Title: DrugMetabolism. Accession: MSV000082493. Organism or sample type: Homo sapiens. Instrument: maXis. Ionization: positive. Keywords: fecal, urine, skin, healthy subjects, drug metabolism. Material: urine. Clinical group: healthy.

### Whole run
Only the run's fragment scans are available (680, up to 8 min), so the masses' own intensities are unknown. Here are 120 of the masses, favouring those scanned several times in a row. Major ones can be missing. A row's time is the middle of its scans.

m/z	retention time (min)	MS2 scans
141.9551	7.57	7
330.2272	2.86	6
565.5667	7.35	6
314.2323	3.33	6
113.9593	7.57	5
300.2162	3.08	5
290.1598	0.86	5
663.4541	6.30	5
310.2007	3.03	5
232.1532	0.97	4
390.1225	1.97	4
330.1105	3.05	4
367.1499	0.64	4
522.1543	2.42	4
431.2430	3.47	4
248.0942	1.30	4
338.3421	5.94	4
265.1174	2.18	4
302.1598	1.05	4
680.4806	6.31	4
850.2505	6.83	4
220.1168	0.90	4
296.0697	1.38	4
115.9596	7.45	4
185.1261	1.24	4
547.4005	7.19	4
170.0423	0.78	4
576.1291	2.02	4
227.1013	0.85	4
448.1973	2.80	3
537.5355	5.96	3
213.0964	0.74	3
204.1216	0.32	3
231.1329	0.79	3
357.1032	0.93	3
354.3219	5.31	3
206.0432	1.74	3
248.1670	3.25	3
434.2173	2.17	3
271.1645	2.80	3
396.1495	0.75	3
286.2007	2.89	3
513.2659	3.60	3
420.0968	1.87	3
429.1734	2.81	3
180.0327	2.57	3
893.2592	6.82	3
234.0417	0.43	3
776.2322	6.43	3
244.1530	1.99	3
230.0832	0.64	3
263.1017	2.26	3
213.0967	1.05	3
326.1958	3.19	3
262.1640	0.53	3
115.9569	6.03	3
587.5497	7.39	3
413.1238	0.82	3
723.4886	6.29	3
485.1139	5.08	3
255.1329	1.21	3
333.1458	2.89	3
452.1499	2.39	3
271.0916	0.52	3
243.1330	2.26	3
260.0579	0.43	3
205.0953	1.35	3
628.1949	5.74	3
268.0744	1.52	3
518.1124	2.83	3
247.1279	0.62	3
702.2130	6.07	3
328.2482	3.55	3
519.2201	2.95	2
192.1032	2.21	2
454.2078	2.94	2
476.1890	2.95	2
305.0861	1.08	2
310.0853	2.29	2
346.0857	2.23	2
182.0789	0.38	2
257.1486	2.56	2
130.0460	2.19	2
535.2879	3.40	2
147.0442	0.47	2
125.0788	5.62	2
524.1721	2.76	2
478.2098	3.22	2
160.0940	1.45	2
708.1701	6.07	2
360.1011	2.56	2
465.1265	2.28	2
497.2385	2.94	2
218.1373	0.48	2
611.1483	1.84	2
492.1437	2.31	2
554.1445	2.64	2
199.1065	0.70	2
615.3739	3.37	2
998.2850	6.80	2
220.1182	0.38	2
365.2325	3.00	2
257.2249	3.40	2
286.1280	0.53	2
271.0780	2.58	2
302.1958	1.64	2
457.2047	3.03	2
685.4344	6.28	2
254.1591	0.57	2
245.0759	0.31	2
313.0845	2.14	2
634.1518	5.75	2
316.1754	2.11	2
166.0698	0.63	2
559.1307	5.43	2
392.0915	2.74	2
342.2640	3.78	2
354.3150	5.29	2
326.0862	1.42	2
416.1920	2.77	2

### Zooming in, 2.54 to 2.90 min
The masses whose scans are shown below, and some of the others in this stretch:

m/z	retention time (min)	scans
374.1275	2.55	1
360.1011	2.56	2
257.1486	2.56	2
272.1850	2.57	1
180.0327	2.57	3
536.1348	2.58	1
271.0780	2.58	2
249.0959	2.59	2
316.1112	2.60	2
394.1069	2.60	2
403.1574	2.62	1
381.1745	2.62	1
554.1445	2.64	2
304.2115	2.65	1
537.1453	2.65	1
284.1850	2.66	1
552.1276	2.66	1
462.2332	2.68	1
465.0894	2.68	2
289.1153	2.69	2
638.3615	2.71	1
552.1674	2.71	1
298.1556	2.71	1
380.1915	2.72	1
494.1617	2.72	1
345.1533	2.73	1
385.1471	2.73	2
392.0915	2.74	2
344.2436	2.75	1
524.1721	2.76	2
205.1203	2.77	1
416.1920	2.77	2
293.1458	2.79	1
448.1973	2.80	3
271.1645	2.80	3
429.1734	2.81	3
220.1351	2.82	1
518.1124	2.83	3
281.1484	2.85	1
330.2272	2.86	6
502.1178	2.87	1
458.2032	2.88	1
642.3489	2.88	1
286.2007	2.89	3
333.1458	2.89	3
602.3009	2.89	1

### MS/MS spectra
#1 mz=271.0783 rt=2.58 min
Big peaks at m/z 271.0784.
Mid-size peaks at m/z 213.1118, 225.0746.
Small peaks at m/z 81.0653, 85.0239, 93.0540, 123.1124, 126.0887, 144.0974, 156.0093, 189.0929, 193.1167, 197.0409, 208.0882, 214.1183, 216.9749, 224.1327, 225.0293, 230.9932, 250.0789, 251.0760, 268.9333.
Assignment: The ion is C10H16NaO7+. A better scan would help confirm this.

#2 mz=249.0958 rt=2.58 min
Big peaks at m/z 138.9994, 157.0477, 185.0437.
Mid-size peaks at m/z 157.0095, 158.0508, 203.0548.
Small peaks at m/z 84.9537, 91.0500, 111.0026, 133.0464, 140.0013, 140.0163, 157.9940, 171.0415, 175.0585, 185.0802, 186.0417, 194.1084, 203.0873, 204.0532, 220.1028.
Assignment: Ion C10H17O7+, likely [M+H]+ of C10H16O7; structure open. Confidence 0.97. Class: Carboxylic acids and derivatives.
Peak assignments: 203.0548 = C8H11O6+ (loss of C2H6O) | 185.0437 = C8H9O5+ | 175.0585 = C7H11O5+ (loss of C3H6O2) | 157.0477 = C7H9O4+ (loss of C3H8O3)

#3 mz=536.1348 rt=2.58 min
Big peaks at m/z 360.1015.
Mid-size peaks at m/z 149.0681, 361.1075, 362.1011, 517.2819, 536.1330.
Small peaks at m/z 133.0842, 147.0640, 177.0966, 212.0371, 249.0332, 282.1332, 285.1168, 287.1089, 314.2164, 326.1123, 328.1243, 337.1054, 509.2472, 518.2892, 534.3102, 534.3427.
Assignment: Ion formula probably C23H26N3O10S+. Another ion of the same compound would help confirm this. Confidence 0.67.

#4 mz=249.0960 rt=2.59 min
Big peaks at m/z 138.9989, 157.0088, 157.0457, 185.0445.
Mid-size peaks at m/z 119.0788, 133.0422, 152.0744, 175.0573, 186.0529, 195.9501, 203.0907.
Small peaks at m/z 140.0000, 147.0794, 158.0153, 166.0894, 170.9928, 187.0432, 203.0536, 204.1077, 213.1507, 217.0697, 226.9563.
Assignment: The ion is C10H17O7+. A better scan would help confirm this. Much of the strong signal is not assigned to this ion.

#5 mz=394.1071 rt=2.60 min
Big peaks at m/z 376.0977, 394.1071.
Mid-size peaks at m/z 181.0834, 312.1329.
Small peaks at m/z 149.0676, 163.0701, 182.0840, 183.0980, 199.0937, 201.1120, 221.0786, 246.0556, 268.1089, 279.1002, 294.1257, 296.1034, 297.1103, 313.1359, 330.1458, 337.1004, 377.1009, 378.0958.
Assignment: Ion formula probably C17H20N3O6S+. Another ion of the same compound would help confirm this. Confidence 0.64.
Peak assignments: 394.1071 = precursor | 376.0977 = C17H18N3O5S+ (loss of H2O) | 330.1458 = C17H20N3O4+ (loss of O2S) | 312.1329 = C17H18N3O3+ (loss of H2O3S) | 294.1257 = C14H20N3O2S+ (loss of C3O4) | 221.0786 = C12H13O4+ | 163.0701 = C5H11N2O4+

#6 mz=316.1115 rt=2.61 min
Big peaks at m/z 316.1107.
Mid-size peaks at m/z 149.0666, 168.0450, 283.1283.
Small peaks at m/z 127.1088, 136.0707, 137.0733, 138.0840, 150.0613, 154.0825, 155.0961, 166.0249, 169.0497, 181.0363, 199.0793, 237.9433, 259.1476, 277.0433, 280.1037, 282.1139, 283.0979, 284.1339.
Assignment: Ion C16H18N3O2S+, likely [M+H]+ of C16H17N3O2S; structure open. Confidence 0.88. Class: Benzimidazoles.
Peak assignments: 316.1107 = precursor | 199.0793 = C10H15O2S+ | 168.0450 = C11H6NO+

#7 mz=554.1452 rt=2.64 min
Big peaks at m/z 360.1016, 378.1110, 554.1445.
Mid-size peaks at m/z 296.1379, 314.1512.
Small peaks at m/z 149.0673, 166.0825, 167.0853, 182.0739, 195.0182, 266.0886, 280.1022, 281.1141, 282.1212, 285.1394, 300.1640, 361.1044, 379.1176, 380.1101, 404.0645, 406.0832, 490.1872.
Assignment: Ion C23H28N3O11S+, likely [M+H]+ of C23H27N3O11S; structure open. Confidence 0.75. Class: Benzimidazoles.
Peak assignments: 554.1445 = precursor | 378.1110 = C17H20N3O5S+ | 296.1379 = C17H18N3O2+ | 282.1212 = C16H16N3O2+ | 280.1022 = C10H18NO8+ | 182.0739 = C8H12N3S+ | 166.0825 = C4H12N3O4+

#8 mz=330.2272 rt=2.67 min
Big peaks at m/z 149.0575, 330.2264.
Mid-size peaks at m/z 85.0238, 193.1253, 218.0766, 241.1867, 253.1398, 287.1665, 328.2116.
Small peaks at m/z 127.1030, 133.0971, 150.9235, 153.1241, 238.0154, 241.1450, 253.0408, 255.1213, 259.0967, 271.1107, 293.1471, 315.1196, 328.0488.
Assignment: Ion formula probably C17H32NO5+. A better scan would help confirm this.

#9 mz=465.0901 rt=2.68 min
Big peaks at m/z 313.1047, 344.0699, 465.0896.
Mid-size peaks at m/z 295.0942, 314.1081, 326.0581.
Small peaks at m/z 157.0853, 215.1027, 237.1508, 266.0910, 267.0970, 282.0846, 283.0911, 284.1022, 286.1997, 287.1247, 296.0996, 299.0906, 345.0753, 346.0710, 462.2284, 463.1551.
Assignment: Tentative formulas, best first: C19H21N4O6S2+, score 0.14. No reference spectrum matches.

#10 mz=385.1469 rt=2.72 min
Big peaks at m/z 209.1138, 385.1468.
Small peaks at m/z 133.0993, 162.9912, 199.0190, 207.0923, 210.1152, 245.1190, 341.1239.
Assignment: Ion C16H26NaO9+, likely [M+Na]+ of C16H26O9; structure open. Confidence 0.95.
Peak assignments: 385.1468 = precursor | 209.1138 = C10H18NaO3+

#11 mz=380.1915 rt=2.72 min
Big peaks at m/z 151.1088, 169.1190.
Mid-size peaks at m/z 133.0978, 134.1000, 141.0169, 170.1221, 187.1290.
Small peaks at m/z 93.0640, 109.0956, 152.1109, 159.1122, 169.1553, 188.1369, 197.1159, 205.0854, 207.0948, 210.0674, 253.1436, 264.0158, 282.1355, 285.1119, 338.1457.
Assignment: Appears at about the same time as scan 10, and the two masses fit one molecule, C16H26O9, as [M+Na]+ there and [M+NH4]+ here. That would make the ion C16H30NO9+.

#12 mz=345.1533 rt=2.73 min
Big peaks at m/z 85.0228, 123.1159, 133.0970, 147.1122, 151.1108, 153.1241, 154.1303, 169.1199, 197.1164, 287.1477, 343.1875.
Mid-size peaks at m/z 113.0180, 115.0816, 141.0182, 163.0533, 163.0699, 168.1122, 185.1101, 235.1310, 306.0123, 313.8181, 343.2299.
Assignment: Neutral losses: C6H8O6 to 169.1199. No confident formula. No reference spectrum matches.

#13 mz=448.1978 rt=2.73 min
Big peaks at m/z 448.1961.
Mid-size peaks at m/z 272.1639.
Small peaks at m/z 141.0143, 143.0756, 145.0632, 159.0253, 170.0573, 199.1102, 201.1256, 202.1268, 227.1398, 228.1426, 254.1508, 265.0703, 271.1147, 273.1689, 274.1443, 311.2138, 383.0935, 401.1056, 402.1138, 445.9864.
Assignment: Ion formula probably C23H30NO8+. A better scan would help confirm this. Confidence 0.72.
Peak assignments: 448.1961 = precursor | 274.1443 = C16H20NO3+ | 272.1639 = C17H22NO2+ | 271.1147 = C13H19O6+ | 227.1398 = C16H19O+ | 201.1256 = C14H17O+ | 199.1102 = C14H15O+

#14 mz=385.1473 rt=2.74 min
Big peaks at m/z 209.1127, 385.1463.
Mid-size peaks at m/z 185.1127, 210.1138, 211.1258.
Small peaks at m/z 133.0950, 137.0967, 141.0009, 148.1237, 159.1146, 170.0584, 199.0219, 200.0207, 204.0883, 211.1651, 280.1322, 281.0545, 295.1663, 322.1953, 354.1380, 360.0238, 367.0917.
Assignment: Ion C16H26NaO9+, likely [M+Na]+ of C16H26O9; structure open. A better scan would help confirm this. Confidence 0.93.
Peak assignments: 385.1463 = precursor | 209.1127 = C10H18NaO3+ | 185.1127 = C8H18NaO3+ | 137.0967 = C9H13O+

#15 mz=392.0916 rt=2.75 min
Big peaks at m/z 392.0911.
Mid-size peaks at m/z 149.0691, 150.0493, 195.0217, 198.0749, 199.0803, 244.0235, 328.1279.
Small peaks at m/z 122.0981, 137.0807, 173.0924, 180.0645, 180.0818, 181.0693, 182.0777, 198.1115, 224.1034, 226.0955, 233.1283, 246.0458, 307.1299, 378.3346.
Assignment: Ion formula probably C17H18N3O6S+. Confidence 0.58.
Peak assignments: 392.0911 = precursor | 328.1279 = C17H18N3O4+ (loss of O2S) | 226.0955 = C13H12N3O+ | 198.0749 = C9H12NO4+ | 180.0645 = C9H10NO3+ | 173.0924 = C7H13N2O3+ | 150.0493 = C3H8N3O4+ | 149.0691 = C8H9N2O+
Ranked candidates for C17H17N3O6S [M+H]+: 4% COc1ccc2nc(S(=O)Cc3ncc(C(=O)O)c(OC)c3CO)[nH]c2c1 (in silico) | 3% COc1ccc2nc(S(=O)Cc3c(C(=O)O)c(OC)c(C)c[n+]3[O-])[nH]c2c1 (in silico) | 3% COc1cc(O)c2nc(S(=O)Cc3ncc(C(=O)O)c(OC)c3C)[nH]c2c1 (in silico) | 90% something else

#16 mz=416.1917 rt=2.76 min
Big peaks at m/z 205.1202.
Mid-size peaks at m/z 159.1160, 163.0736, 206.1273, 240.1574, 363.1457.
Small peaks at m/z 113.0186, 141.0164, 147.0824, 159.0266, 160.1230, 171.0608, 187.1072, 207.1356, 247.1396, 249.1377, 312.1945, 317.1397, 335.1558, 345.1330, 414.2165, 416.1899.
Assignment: Ion C19H30NO9+, likely [M+NH4]+ of C19H26O9; structure open. Confidence 0.94.
Peak assignments: 416.1899 = precursor | 363.1457 = C19H23O7+ (loss of 2 H2O + NH3) | 345.1330 = C19H21O6+ | 317.1397 = C18H21O5+ | 240.1574 = C13H22NO3+ | 205.1202 = C13H17O2+ | 163.0736 = C10H11O2+ | 159.1160 = C12H15+ | 141.0164 = C6H5O4+

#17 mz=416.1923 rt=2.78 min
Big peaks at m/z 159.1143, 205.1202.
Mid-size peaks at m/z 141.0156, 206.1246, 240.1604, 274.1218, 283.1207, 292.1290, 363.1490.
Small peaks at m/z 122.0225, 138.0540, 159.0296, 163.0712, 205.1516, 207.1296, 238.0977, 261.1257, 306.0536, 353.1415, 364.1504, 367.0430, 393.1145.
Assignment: Ion C19H30NO9+, likely [M+NH4]+ of C19H26O9; structure open. A better scan would help confirm this. Confidence 0.93.
Peak assignments: 240.1604 = C13H22NO3+ | 205.1202 = C13H17O2+ | 159.0296 = C6H7O5+

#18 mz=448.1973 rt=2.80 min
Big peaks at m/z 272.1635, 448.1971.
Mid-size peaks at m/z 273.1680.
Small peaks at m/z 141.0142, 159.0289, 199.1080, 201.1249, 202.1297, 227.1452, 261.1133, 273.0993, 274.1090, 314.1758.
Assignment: Ion C23H30NO8+, likely [M+H]+ of C23H29NO8; structure open. Confidence 0.84.
Peak assignments: 448.1971 = precursor | 272.1635 = C17H22NO2+ | 201.1249 = C14H17O+

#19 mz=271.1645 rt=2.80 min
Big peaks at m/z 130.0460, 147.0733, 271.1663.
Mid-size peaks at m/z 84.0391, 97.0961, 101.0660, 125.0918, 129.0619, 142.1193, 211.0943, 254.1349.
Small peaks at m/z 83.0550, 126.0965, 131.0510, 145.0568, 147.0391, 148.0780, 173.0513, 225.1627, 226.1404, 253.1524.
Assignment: The ion is C13H23N2O4+. A better scan would help confirm this. Much of the strong signal is not assigned to this ion.

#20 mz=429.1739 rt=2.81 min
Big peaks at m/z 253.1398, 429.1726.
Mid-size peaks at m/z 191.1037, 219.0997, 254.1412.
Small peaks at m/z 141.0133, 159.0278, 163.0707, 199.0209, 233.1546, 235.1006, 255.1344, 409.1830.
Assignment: Ion C18H30NaO10+, likely [M+Na]+ of C18H30O10; structure open. Confidence 0.73.
Peak assignments: 429.1726 = precursor | 253.1398 = C12H22NaO4+ | 191.1037 = C10H16NaO2+

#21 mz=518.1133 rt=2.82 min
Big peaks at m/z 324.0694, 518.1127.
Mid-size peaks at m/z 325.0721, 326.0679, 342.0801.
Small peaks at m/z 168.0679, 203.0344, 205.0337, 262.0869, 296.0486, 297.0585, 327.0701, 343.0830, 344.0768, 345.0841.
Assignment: [M+H]+ of C24H21ClFN3O7; a weak lead is 1-hydroxymidazolam beta-glucuronide, O=C(O)C1OC(OCc2ncc3n2-c2ccc(Cl)cc2C(c2ccccc2F)=NC3)C(O)C(O)C1O or something close to it. Confidence 0.67. Class: Benzodiazepines.
Peak assignments: 518.1127 = precursor | 342.0801 = C18H14ClFN3O+ | 324.0694 = C18H12ClFN3+ | 297.0585 = C17H11ClFN2+

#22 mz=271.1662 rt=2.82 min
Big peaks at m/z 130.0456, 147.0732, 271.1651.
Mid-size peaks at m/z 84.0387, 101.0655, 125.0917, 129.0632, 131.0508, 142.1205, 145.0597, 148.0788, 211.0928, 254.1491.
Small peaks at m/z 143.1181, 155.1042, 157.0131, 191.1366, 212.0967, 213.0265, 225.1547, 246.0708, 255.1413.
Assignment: Ion C13H23N2O4+, likely [M+H]+ of C13H22N2O4; structure open. Much of the strong signal is not assigned to this ion.

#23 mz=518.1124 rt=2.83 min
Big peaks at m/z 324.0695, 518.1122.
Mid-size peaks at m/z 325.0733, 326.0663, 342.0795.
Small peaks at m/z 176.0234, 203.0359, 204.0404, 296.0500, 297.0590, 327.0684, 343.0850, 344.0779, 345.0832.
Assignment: [M+H]+ of C24H21ClFN3O7; a weak lead is 1-hydroxymidazolam beta-glucuronide, O=C(O)C1OC(OCc2ncc3n2-c2ccc(Cl)cc2C(c2ccccc2F)=NC3)C(O)C(O)C1O or something close to it. Confidence 0.67. Class: Benzodiazepines.
Peak assignments: 518.1122 = precursor | 342.0795 = C18H14ClFN3O+ | 324.0695 = C18H12ClFN3+ | 297.0590 = C17H11ClFN2+

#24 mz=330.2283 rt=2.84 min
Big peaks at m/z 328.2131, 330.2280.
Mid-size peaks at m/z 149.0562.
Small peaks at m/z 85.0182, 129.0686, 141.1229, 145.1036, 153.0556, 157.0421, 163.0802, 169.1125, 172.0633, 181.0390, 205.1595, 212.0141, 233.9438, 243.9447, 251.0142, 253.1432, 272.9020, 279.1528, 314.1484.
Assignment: Ion formula probably C17H32NO5+. A better scan would help confirm this.

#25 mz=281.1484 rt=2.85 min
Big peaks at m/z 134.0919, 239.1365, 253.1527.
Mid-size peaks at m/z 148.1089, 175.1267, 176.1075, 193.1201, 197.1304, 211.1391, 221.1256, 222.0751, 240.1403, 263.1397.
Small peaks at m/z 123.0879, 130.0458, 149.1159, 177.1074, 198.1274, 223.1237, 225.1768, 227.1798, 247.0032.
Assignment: The ion is C14H21N2O4+. Confidence 0.98. Class: Carboxylic acids and derivatives.
Peak assignments: 263.1397 = C14H19N2O3+ (loss of H2O) | 253.1527 = C13H21N2O3+ (loss of CO) | 239.1365 = C12H19N2O3+ (loss of C2H2O) | 222.0751 = C11H12NO4+ (loss of C3H9N) | 221.1256 = C12H17N2O2+ (loss of C2H4O2) | 193.1201 = C12H17O2+ (loss of C2H4N2O2) | 176.1075 = C11H14NO+ | 149.1159 = C7H17O3+
Ranked candidates for C14H20N2O4 [M+H]+: 14% CC(=O)NC(CCCCn1c(C)ccc1C=O)C(=O)O (in silico) | 9% CC(=O)NC1C=CC(CCC(NC(C)=O)C(=O)O)C=C1 | 4% CC(=O)NC(CCCCn1cccc1C(C)=O)C(=O)O (in silico) | 73% something else

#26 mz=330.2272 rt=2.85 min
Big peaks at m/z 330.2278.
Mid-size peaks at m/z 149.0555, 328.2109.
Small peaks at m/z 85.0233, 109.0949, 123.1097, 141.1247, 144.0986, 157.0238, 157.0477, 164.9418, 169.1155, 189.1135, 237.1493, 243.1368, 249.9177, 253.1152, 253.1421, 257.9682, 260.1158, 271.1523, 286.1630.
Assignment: The ion is C17H32NO5+. A better scan would help confirm this.

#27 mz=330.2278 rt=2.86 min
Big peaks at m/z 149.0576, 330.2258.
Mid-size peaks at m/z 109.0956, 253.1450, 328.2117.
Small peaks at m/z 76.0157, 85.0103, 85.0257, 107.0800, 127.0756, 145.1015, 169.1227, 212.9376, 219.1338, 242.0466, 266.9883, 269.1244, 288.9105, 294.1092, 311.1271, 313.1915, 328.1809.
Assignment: The ion is C17H32NO5+. A better scan would help confirm this. Confidence 0.92.
Peak assignments: 330.2258 = precursor | 253.1450 = C14H21O4+ | 169.1227 = C10H17O2+ | 149.0576 = C9H9O2+ | 145.1015 = C11H13+ | 127.0756 = C7H11O2+

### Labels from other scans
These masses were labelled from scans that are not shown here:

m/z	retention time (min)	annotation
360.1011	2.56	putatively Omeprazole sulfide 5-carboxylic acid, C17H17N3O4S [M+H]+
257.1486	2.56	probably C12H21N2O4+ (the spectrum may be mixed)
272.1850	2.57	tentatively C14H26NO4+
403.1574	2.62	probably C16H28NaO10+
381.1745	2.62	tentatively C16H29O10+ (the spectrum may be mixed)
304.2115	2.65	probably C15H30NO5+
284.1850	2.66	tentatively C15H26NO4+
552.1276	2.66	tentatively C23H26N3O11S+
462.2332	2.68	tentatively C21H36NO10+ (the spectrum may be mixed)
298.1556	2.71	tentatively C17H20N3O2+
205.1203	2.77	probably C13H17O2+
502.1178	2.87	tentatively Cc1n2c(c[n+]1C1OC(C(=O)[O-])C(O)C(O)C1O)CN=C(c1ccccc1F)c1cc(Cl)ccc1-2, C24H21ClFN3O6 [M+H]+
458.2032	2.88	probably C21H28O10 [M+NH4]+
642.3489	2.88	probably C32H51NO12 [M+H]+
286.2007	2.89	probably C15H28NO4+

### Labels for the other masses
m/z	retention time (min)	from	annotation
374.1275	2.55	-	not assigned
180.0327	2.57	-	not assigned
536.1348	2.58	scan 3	tentatively C23H26N3O10S+
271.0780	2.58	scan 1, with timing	probably [M+Na]+ of the molecule that gives 249.0959 (C10H16O7)
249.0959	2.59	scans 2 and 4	probably C10H16O7 [M+H]+
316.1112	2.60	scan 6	probably C16H17N3O2S [M+H]+
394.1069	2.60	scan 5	tentatively C17H20N3O6S+
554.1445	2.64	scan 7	probably C23H27N3O11S [M+H]+
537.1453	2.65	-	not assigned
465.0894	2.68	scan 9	not assigned
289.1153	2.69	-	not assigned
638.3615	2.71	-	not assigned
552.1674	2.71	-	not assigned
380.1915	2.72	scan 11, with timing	probably [M+NH4]+ of the molecule that gives 385.1471 (C16H26O9)
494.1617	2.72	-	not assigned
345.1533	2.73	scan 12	not assigned
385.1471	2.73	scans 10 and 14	probably C16H26O9 [M+Na]+
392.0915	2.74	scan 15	tentatively C17H18N3O6S+
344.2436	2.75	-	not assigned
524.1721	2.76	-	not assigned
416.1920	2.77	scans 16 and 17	probably C19H26O9 [M+NH4]+
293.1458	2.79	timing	probably [M+Na]+ of the molecule that gives 271.1645 (C13H22N2O4)
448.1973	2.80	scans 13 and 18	probably C23H29NO8 [M+H]+
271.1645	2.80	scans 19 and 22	probably C13H22N2O4 [M+H]+ (the spectrum may be mixed)
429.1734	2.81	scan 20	probably C18H30O10 [M+Na]+
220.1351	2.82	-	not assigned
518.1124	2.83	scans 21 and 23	tentatively 1-hydroxymidazolam beta-glucuronide or an isomer, C24H21ClFN3O7 [M+H]+
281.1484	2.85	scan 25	C14H21N2O4+
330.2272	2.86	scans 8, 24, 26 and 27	tentatively C17H32NO5+
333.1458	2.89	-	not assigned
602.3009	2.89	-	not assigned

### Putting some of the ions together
- At 2.59 min, 2 masses probably come from one molecule, C10H16O7: 249.0959 [M+H]+ and 271.0780 [M+Na]+.
- At 2.73 min, 2 masses probably come from one molecule, C16H26O9: 385.1471 [M+Na]+ and 380.1915 [M+NH4]+.
- At 2.80 min, 2 masses probably come from one molecule, C13H22N2O4: 271.1645 [M+H]+ and 293.1458 [M+Na]+.